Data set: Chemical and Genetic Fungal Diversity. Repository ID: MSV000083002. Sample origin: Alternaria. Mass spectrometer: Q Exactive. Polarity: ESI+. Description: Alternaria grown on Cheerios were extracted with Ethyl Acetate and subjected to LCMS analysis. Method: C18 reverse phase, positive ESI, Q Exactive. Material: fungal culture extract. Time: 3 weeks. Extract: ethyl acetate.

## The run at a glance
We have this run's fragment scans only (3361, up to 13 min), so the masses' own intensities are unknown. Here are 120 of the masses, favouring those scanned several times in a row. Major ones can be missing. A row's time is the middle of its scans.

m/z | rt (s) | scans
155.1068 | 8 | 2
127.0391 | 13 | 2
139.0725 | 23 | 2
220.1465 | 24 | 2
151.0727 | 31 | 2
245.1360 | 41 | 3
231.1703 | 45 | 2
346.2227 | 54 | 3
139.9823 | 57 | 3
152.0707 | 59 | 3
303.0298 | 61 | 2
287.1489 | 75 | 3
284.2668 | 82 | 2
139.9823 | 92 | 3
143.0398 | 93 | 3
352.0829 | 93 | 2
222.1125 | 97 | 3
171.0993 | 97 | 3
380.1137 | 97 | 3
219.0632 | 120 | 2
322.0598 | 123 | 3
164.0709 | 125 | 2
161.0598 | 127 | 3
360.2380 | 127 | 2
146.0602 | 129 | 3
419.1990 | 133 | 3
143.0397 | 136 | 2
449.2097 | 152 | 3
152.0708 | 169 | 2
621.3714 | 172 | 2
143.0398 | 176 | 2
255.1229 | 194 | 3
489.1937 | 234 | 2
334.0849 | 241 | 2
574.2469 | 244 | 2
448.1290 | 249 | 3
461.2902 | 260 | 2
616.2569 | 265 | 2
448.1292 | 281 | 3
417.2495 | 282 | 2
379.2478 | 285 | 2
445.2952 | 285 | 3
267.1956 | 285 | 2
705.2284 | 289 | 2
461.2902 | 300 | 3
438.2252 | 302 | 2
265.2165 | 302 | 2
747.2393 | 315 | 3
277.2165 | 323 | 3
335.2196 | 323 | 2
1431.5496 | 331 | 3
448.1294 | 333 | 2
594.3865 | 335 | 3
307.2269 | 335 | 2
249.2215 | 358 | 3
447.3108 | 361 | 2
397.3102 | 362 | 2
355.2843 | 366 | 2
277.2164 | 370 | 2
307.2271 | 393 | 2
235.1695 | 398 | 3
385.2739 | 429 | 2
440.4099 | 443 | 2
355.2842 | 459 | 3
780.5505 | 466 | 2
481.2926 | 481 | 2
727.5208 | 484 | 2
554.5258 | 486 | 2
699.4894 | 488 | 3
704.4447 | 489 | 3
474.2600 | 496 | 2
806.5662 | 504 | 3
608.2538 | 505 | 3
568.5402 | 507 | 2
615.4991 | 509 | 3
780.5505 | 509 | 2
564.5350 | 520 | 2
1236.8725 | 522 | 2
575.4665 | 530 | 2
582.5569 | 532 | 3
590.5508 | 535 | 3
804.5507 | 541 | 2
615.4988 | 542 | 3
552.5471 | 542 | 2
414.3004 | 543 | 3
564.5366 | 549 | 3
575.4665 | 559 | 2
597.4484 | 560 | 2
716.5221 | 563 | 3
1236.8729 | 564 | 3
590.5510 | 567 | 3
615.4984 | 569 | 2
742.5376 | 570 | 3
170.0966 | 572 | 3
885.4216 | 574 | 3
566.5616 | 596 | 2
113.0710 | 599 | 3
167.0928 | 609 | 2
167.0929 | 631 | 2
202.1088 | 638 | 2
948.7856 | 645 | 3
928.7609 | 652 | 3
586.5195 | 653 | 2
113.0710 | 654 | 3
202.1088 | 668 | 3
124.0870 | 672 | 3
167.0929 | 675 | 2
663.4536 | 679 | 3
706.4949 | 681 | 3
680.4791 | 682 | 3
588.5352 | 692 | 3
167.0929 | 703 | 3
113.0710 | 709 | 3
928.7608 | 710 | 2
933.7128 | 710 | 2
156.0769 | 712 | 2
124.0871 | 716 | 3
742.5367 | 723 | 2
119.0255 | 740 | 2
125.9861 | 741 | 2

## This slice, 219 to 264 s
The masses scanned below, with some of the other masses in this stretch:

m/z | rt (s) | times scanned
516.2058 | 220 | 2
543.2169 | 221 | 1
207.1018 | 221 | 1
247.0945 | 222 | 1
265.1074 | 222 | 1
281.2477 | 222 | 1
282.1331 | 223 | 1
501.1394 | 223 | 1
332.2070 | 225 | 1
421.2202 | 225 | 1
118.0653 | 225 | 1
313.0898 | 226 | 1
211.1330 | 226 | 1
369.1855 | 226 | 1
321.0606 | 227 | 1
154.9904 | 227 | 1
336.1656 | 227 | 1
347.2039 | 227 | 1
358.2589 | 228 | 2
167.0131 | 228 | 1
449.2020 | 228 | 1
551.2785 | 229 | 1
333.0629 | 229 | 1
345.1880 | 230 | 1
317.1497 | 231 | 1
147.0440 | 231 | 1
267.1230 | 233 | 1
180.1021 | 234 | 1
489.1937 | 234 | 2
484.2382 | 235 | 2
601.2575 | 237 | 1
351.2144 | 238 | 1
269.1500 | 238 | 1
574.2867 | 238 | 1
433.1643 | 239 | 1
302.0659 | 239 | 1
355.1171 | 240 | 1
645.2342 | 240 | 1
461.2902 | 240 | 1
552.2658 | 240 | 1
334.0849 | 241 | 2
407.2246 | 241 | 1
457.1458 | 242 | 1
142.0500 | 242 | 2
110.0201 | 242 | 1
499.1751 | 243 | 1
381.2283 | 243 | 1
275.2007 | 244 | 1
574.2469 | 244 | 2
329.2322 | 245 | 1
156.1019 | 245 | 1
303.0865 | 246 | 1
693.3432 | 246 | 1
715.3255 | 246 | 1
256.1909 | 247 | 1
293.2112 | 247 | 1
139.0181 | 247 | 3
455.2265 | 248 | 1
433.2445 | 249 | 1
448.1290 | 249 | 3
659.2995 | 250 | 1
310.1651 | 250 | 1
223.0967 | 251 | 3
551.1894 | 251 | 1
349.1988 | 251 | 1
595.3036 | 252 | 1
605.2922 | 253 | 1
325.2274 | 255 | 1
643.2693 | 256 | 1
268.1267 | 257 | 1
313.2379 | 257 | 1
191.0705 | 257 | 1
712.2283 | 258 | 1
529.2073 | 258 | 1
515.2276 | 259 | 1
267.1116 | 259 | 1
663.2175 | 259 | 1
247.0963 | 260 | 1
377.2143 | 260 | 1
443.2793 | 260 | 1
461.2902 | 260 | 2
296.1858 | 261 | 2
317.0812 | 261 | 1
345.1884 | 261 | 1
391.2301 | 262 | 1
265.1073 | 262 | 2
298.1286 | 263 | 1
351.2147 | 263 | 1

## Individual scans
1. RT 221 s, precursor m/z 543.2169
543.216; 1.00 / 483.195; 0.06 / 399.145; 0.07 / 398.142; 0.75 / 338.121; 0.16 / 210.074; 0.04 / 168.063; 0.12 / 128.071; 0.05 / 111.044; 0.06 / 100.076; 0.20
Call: Best ion formula, uncertain: C22H36N2NaO12+. This ion alone may not settle the call.
Fragment ions:
- 100.076: C5H10NO+
- 111.044: C6H7O2+
- 128.071: C6H10NO2+
- 168.063: C6H11NNaO3+
- 210.074: C8H13NNaO4+
- 338.121: C14H21NNaO7+
- 398.142: C16H25NNaO9+
- 483.195: C20H32N2NaO10+ loss of C2H4O2
- 543.216: C22H36N2NaO12+ (precursor)

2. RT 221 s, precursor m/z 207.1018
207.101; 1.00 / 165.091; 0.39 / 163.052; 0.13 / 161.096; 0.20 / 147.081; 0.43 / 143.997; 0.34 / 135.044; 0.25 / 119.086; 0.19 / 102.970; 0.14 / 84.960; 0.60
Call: Losses from the precursor: C2H2O to 165.091, CH2O2 to 161.096, C2H4O2 to 147.081. By mass alone: 165.091 C10H13O2+, 119.086 C9H11+. Formula: undetermined. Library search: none.

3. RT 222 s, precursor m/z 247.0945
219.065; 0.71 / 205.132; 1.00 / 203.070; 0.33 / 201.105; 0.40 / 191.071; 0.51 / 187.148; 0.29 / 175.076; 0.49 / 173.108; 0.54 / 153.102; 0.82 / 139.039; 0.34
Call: The ion is C12H16NaO4+. A better scan would help confirm this.

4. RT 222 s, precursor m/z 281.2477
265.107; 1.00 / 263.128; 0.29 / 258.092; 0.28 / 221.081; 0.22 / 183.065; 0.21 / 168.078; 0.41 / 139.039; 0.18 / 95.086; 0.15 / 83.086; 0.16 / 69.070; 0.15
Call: The ion is C18H33O2+. A better scan would help confirm this. Much of the strong signal is not assigned to this ion.

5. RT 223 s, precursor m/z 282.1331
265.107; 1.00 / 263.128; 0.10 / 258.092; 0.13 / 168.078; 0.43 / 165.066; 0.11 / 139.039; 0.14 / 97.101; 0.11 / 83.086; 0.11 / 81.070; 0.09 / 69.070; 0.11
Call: C14H20NO5+; most likely C14H16O5 as [M+NH4]+. No structure assigned. A better scan would help confirm this.
Fragment ions:
- 69.070: C5H9+
- 81.070: C6H9+
- 83.086: C6H11+
- 97.101: C7H13+
- 139.039: C7H7O3+
- 168.078: C9H12O3+•
- 265.107: C14H17O5+ loss of NH3
Possible structures for C14H16O5 [M+NH4]+ (probability):
- COc1cc(C(C)C2OC(=O)C=C2C)oc(=O)c1C, p=35%
- other, p=65%

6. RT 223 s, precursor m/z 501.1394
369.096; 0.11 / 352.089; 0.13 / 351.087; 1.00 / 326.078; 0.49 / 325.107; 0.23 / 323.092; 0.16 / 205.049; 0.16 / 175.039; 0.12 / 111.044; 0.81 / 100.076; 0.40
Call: The ion is C25H25O11+.
Fragment ions:
- 111.044: C6H7O2+
- 175.039: C10H7O3+
- 205.049: C11H9O4+
- 323.092: C19H15O5+
- 325.107: C19H17O5+
- 326.078: C18H14O6+•
- 351.087: C20H15O6+

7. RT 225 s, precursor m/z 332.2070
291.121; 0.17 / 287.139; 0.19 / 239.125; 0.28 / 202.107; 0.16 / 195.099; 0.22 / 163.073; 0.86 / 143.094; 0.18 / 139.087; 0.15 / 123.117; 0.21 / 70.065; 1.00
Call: Best ion formula, uncertain: C16H30NO6+. A better scan would help confirm this.

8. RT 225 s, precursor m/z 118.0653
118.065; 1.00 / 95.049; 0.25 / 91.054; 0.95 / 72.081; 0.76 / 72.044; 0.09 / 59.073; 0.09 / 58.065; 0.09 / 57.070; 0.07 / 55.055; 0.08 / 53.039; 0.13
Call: Best ion formula, uncertain: C8H8N+.
Fragment ions:
- 53.039: C4H5+ loss of C4H3N
- 91.054: C7H7+ loss of HCN
- 118.065: C8H8N+ (precursor)

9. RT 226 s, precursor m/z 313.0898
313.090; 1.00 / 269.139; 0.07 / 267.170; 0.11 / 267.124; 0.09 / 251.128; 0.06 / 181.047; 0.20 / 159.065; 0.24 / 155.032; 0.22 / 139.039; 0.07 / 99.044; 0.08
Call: Best ion formula, uncertain: C12H18NaO8+. A better scan would help confirm this.
Fragment ions:
- 99.044: C5H7O2+
- 139.039: C7H7O3+
- 155.032: C5H8NaO4+
- 159.065: C7H11O4+
- 181.047: C7H10NaO4+
- 313.090: C12H18NaO8+ (precursor)
Possible structures for C12H18O8 [M+Na]+ (probability):
- 2-(2-acetyloxypropanoyloxy)ethyl 2-acetyloxypropanoate, CC(=O)OC(C)C(=O)OCCOC(=O)C(C)OC(C)=O, p=7%
- 5-[2-(4-carboxybutanoyloxy)ethoxy]-5-oxopentanoic acid, O=C(O)CCCC(=O)OCCOC(=O)CCCC(=O)O, p=3%
- other, p=90%

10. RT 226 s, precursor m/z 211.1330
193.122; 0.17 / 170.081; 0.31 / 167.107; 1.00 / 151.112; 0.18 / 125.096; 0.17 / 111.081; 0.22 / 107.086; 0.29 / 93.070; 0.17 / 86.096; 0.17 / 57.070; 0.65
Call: Losses from the precursor: H2O to 193.122, C2H4O2 to 151.112. By mass alone: 167.107 C10H15O2+, 151.112 C10H15O+, 125.096 C8H13O+, 111.081 C7H11O+, 107.086 C8H11+, 93.070 C7H9+, 86.096 C5H12N+, 57.070 C4H9+. Commonly read as 86.096 (leucine or isoleucine immonium), though other structures fit. Formula: undetermined. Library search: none.

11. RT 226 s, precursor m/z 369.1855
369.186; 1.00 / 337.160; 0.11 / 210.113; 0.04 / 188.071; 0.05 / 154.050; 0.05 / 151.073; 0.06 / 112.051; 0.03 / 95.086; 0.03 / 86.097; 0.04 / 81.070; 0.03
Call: Losses from the precursor: CH4O to 337.160. By mass alone: 154.050 C7H8NO3+, 112.051 C4H6N3O+, 95.086 C7H11+, 86.097 C5H12N+, 81.070 C6H9+. Commonly read as 86.097 (leucine or isoleucine immonium), though other structures fit. Formula: undetermined. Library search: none.

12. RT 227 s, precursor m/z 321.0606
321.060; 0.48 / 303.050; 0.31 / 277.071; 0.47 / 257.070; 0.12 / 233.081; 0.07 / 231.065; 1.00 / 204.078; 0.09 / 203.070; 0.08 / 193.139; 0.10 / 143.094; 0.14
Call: [M+H]+ of C15H12O8; a weak lead is alternarian acid, COc1cc(O)c(C(=O)O)c(-c2c(C)cc(C(=O)O)oc2=O)c1 or something close to it.
Fragment ions:
- 203.070: C12H11O3+
- 231.065: C13H11O4+ loss of C2H2O4
- 233.081: C13H13O4+ loss of C2O4
- 277.071: C14H13O6+ loss of CO2
- 303.050: C15H11O7+ loss of H2O
- 321.060: C15H13O8+ (precursor)
Possible structures for C15H12O8 [M+H]+ (probability):
- alternarian acid, COc1cc(O)c(C(=O)O)c(-c2c(C)cc(C(=O)O)oc2=O)c1, p=10%
- Alternatain B, COc1cc(O)c(C(=O)O)c(-c2cc(=O)oc(C(=O)O)c2C)c1, p=5%
- other, p=85%

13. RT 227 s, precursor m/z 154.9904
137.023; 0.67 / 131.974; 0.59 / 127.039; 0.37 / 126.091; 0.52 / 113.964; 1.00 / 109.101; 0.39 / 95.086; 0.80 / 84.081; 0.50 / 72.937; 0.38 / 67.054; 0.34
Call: Probably not a sample metabolite as such: iron adduct ion, FeC4H7N2O+.

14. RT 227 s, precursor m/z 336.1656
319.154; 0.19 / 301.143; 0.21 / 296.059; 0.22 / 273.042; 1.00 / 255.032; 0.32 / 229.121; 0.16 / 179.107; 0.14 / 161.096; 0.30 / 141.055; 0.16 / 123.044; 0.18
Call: By mass alone: 141.055 C7H9O3+, 123.044 C7H7O2+. Formula: undetermined. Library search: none.

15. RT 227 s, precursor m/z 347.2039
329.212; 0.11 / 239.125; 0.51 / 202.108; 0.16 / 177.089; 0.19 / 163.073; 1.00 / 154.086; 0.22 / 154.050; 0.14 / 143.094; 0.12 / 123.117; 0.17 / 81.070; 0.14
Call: [M+H]+ of C13H26N6O5; a weak lead is COCNc1nc(N(COC)COC)nc(N(COC)COC)n1 or something close to it. A better scan would help confirm this.
Fragment ions:
- 81.070: C6H9+
- 123.117: C9H15+
- 154.050: C7H8NO3+
- 154.086: C8H12NO2+
- 163.073: C6H7N6+
- 177.089: C7H9N6+
- 202.108: C9H16NO4+
Possible structures for C13H26N6O5 [M+H]+ (probability):
- COCNc1nc(N(COC)COC)nc(N(COC)COC)n1, p=31%
- other, p=69%

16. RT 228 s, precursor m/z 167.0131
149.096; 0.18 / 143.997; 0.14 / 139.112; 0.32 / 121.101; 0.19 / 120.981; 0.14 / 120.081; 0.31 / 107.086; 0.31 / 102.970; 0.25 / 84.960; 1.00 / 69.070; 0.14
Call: Probably not a sample metabolite as such: calcium adduct ion, CaC5H7N2O2+.

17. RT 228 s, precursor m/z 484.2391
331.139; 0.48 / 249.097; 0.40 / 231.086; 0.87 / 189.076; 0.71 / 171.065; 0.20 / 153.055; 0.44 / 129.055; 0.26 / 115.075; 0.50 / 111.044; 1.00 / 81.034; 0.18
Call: C20H38NO12+; most likely C20H34O12 as [M+NH4]+. No structure assigned.
Fragment ions:
- 81.034: C5H5O+
- 111.044: C6H7O2+
- 115.075: C6H11O2+
- 129.055: C6H9O3+
- 153.055: C8H9O3+
- 171.065: C8H11O4+
- 189.076: C8H13O5+
- 231.086: C10H15O6+
- 249.097: C10H17O7+

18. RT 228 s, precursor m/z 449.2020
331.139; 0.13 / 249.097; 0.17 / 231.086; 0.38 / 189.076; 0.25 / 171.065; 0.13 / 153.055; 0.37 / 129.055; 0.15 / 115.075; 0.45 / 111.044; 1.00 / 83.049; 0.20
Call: C20H33O11+; most likely C20H32O11 as [M+H]+. No structure assigned.
Fragment ions:
- 83.049: C5H7O+
- 111.044: C6H7O2+
- 115.075: C6H11O2+
- 129.055: C6H9O3+
- 153.055: C8H9O3+
- 171.065: C8H11O4+
- 189.076: C8H13O5+
- 231.086: C10H15O6+
- 249.097: C10H17O7+
- 331.139: C15H23O8+

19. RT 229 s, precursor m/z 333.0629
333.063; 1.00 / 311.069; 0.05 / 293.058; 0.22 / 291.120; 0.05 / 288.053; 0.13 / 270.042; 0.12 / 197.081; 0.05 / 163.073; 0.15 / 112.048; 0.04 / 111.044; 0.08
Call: By mass alone: 111.044 C6H7O2+. Formula: undetermined. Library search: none.

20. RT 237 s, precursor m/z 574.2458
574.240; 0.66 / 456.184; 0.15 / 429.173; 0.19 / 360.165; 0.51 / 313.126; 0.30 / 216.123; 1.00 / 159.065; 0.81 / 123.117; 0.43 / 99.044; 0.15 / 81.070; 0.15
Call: By mass alone: 159.065 C7H11O4+, 123.117 C9H15+, 99.044 C5H7O2+, 81.070 C6H9+. Formula: undetermined. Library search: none.

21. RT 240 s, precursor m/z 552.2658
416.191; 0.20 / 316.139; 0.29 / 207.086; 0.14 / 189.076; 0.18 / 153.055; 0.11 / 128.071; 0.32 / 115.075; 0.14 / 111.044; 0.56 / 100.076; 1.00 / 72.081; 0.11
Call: C24H42NO13+; most likely C24H41NO13 as [M+H]+. No structure assigned.
Fragment ions:
- 72.081: C4H10N+
- 100.076: C5H10NO+
- 111.044: C6H7O2+
- 115.075: C6H11O2+
- 128.071: C6H10NO2+
- 153.055: C8H9O3+
- 189.076: C8H13O5+
- 207.086: C8H15O6+
- 316.139: C14H22NO7+
- 416.191: C19H30NO9+

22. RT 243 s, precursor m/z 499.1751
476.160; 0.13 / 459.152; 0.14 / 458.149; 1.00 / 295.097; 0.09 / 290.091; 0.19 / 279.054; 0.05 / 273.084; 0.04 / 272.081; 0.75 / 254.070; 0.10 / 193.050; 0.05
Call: Formula candidates: C22H31N2O9S+, score 0.15. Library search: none.

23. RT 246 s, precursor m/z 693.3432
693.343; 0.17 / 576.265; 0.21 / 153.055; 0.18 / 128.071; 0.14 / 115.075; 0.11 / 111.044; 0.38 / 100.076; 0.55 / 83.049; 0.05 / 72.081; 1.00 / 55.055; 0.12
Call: By mass alone: 153.055 C8H9O3+, 128.071 C6H10NO2+, 115.075 C6H11O2+, 111.044 C6H7O2+, 100.076 C5H10NO+, 72.081 C4H10N+, 55.055 C4H7+. Formula candidates: C31H53N2O15+, score 0.16. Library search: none.

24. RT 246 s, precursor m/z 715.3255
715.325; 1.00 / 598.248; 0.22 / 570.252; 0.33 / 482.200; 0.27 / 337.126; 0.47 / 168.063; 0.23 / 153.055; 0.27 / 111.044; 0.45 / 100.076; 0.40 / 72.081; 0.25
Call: By mass alone: 153.055 C8H9O3+, 111.044 C6H7O2+, 100.076 C5H10NO+, 72.081 C4H10N+. Formula: undetermined. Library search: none.

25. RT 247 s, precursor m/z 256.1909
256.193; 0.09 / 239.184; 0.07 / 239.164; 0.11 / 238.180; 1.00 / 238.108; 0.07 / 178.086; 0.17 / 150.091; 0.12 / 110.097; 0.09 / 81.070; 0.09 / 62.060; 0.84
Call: A weak lead: NAE 12:2;O, C14H25NO3, [M+H]+.
Fragment ions:
- 62.060: C2H8NO+
- 81.070: C6H9+
- 110.097: C7H12N+
- 238.180: C14H24NO2+ loss of H2O
- 239.164: C14H23O3+ loss of NH3
- 256.193: C14H26NO3+ (precursor)

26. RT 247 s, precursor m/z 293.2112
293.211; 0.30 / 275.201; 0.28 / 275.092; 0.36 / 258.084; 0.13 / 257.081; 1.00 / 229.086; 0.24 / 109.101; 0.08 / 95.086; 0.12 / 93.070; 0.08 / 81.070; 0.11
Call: The ion is C18H29O3+. Much of the strong signal is not assigned to this ion.

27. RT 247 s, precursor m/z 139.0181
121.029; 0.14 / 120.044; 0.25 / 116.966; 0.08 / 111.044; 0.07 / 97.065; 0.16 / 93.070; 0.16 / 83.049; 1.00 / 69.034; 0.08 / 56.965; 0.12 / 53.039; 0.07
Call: Probably not a sample metabolite as such: calcium adduct ion, CaC4H7N2O+. A better scan would help confirm this.

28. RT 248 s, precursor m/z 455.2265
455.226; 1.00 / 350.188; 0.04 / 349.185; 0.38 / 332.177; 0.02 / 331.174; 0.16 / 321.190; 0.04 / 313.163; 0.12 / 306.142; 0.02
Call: [M+Na]+ of C22H32N4O5; a weak lead is CC(C)CC1NC(=O)C(C)N(C)C(=O)CNC(=O)C(C(O)c2ccccc2)N(C)C1=O or something close to it.
Fragment ions:
- 306.142: C13H21N3NaO4+
- 313.163: C15H22N4NaO2+
- 321.190: C14H26N4NaO3+
- 331.174: C15H24N4NaO3+
- 349.185: C15H26N4NaO4+
- 455.226: C22H32N4NaO5+ (precursor)

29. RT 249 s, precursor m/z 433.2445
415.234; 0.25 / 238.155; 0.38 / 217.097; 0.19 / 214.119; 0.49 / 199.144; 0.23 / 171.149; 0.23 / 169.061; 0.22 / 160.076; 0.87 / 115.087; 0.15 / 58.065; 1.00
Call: Comes out with scan 28, and together they fit one molecule, C22H32N4O5, as [M+Na]+ there and [M+H]+ here. [M+H]+ of C22H32N4O5; a weak lead is CC(C)CC1NC(=O)C(C)N(C)C(=O)CNC(=O)C(C(O)c2ccccc2)N(C)C1=O or something close to it.
Fragment ions:
- 58.065: C3H8N+
- 115.087: C5H11N2O+
- 160.076: C10H10NO+
- 169.061: C7H9N2O3+
- 171.149: C9H19N2O+
- 199.144: C10H19N2O2+
- 214.119: C9H16N3O3+
- 217.097: C12H13N2O2+
- 238.155: C12H20N3O2+
- 415.234: C22H31N4O4+ loss of H2O

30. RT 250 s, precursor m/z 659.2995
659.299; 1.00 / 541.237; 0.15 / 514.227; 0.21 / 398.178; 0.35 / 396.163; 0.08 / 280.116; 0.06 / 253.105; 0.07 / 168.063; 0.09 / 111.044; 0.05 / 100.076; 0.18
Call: By mass alone: 111.044 C6H7O2+, 100.076 C5H10NO+. Formula: undetermined. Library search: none.

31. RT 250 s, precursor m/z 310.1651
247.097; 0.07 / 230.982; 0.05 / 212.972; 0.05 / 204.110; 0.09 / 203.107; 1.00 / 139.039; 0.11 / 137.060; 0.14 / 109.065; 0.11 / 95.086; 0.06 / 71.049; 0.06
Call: C16H24NO5+; most likely C16H20O5 as [M+NH4]+. No structure assigned.
Fragment ions:
- 71.049: C4H7O+
- 95.086: C7H11+
- 109.065: C7H9O+
- 137.060: C8H9O2+
- 139.039: C7H7O3+
- 203.107: C13H15O2+
- 247.097: C14H15O4+

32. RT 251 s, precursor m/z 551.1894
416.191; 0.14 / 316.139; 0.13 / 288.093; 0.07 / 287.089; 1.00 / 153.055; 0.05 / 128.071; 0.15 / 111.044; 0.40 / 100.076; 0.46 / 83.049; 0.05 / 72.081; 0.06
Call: By mass alone: 153.055 C8H9O3+, 128.071 C6H10NO2+, 111.044 C6H7O2+, 100.076 C5H10NO+, 83.049 C5H7O+, 72.081 C4H10N+. Formula candidates: C22H35N2O12S+, score 0.17. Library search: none.

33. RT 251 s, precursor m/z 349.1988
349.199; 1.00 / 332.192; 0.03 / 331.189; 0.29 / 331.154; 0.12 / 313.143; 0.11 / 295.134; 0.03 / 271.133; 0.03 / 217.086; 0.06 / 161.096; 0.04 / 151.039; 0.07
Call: C18H30NaO5+; most likely C18H30O5 as [M+Na]+. No structure assigned.
Fragment ions:
- 151.039: C8H7O3+
- 161.096: C11H13O+
- 331.189: C18H28NaO4+ loss of H2O
- 349.199: C18H30NaO5+ (precursor)

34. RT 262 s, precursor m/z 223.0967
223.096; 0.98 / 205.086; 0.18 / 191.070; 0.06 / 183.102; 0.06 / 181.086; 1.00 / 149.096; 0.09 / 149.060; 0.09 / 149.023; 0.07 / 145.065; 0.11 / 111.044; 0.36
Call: The ion is C12H15O4+.
Fragment ions:
- 111.044: C6H7O2+
- 145.065: C10H9O+ loss of C2H6O3
- 149.023: C8H5O3+ loss of C4H10O
- 149.060: C9H9O2+ loss of C3H6O2
- 149.096: C10H13O+ loss of C2H2O3
- 181.086: C10H13O3+ loss of C2H2O
- 191.070: C11H11O3+ loss of CH4O
- 205.086: C12H13O3+ loss of H2O
- 223.096: C12H15O4+ (precursor)

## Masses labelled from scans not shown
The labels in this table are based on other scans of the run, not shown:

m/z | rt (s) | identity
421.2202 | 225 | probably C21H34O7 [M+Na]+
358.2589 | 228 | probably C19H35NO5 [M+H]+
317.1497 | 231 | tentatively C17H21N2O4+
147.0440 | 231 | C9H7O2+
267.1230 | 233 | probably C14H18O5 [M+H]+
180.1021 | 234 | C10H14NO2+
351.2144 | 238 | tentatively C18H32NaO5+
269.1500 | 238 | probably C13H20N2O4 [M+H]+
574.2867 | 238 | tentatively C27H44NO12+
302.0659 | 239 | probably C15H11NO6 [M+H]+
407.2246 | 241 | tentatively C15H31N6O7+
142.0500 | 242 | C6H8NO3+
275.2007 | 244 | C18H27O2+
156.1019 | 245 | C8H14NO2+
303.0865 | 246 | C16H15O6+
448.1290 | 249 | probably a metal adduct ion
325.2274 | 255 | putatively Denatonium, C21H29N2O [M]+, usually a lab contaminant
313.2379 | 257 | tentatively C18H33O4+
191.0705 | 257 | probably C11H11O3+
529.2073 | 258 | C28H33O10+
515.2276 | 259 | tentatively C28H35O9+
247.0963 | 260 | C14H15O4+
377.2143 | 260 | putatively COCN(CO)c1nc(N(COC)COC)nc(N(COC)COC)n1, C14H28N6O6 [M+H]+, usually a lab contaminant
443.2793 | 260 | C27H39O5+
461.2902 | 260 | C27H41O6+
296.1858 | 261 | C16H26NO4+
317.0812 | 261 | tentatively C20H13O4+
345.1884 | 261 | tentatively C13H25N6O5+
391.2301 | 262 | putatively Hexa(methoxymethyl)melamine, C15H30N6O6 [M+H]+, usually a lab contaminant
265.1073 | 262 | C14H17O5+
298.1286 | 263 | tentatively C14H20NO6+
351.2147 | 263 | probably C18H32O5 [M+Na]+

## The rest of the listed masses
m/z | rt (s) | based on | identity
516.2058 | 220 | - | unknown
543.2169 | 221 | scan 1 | tentatively C22H36N2NaO12+
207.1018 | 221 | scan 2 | unknown
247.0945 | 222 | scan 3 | probably C12H16NaO4+
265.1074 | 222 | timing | probably [M+H]+ of the molecule that gives 282.1331 (C14H16O5)
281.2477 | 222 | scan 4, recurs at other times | probably C18H33O2+ (the spectrum may be mixed) (perhaps background, or a peak's tail)
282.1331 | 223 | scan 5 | probably C14H16O5 [M+NH4]+
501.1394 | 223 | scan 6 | C25H25O11+
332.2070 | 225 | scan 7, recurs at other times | tentatively C16H30NO6+ (perhaps background, or a peak's tail)
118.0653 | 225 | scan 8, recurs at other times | tentatively C8H8N+ (perhaps background, or a peak's tail)
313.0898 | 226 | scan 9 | tentatively C12H18NaO8+
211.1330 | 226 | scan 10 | unknown
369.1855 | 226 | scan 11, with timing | probably [M+Na]+ of the molecule that gives 347.2039 (tentatively COCNc1nc(N(COC)COC)nc(N(COC)COC)n1 or an isomer), usually a lab contaminant
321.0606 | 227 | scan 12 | tentatively alternarian acid or an isomer, C15H12O8 [M+H]+
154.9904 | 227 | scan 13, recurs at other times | probably an iron adduct ion (perhaps background, or a peak's tail)
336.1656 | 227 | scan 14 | unknown
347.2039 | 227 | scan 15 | tentatively COCNc1nc(N(COC)COC)nc(N(COC)COC)n1 or an isomer, C13H26N6O5 [M+H]+, usually a lab contaminant
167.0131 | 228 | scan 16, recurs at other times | probably a calcium adduct ion (perhaps background, or a peak's tail)
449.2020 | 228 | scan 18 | probably C20H32O11 [M+H]+
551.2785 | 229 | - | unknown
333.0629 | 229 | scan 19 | unknown
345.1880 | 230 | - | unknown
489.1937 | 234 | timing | probably [M+Na]+ of the molecule that gives 484.2382 (C20H34O12)
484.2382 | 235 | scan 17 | probably C20H34O12 [M+NH4]+
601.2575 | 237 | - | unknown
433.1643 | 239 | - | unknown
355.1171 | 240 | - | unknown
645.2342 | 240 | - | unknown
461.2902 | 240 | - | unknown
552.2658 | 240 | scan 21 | probably C24H41NO13 [M+H]+
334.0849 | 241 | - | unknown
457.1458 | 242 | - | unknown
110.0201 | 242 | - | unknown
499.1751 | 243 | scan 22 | unknown
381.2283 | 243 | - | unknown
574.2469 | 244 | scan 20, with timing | probably [M+Na]+ of the molecule that gives 552.2658 (C24H41NO13)
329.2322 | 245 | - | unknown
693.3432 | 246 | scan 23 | unknown
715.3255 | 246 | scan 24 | unknown
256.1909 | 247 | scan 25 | tentatively NAE 12:2;O, C14H25NO3 [M+H]+
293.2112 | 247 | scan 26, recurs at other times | probably C18H29O3+ (the spectrum may be mixed) (perhaps background, or a peak's tail)
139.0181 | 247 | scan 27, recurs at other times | probably a calcium adduct ion (perhaps background, or a peak's tail)
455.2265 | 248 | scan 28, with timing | probably [M+Na]+ of the molecule that gives 433.2445 (C22H32N4O5)
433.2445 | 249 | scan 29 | tentatively CC(C)CC1NC(=O)C(C)N(C)C(=O)CNC(=O)C(C(O)c2ccccc2)N(C)C1=O or an isomer, C22H32N4O5 [M+H]+
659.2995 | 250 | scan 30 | unknown
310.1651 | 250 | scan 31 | probably C16H20O5 [M+NH4]+
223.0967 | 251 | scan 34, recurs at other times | C12H15O4+ (perhaps background, or a peak's tail)
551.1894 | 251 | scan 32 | unknown
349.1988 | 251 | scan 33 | probably C18H30O5 [M+Na]+
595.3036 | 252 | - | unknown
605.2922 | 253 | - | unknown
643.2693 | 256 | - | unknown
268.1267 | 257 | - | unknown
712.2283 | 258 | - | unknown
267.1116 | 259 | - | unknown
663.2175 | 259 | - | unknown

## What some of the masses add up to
- At 223 s, 2 masses probably come from one molecule, C14H16O5: 282.1331 [M+NH4]+ and 265.1074 [M+H]+.
- At 227 s, 2 masses probably come from one molecule, tentatively COCNc1nc(N(COC)COC)nc(N(COC)COC)n1 or an isomer (C13H26N6O5), usually a lab contaminant: 347.2039 [M+H]+ and 369.1855 [M+Na]+.
- At 235 s, 2 masses probably come from one molecule, C20H34O12: 484.2382 [M+NH4]+ and 489.1937 [M+Na]+.
- At 240 s, 2 masses probably come from one molecule, C24H41NO13: 552.2658 [M+H]+ and 574.2469 [M+Na]+.
- At 249 s, 2 masses probably come from one molecule, tentatively CC(C)CC1NC(=O)C(C)N(C)C(=O)CNC(=O)C(C(O)c2ccccc2)N(C)C1=O or an isomer (C22H32N4O5): 433.2445 [M+H]+ and 455.2265 [M+Na]+.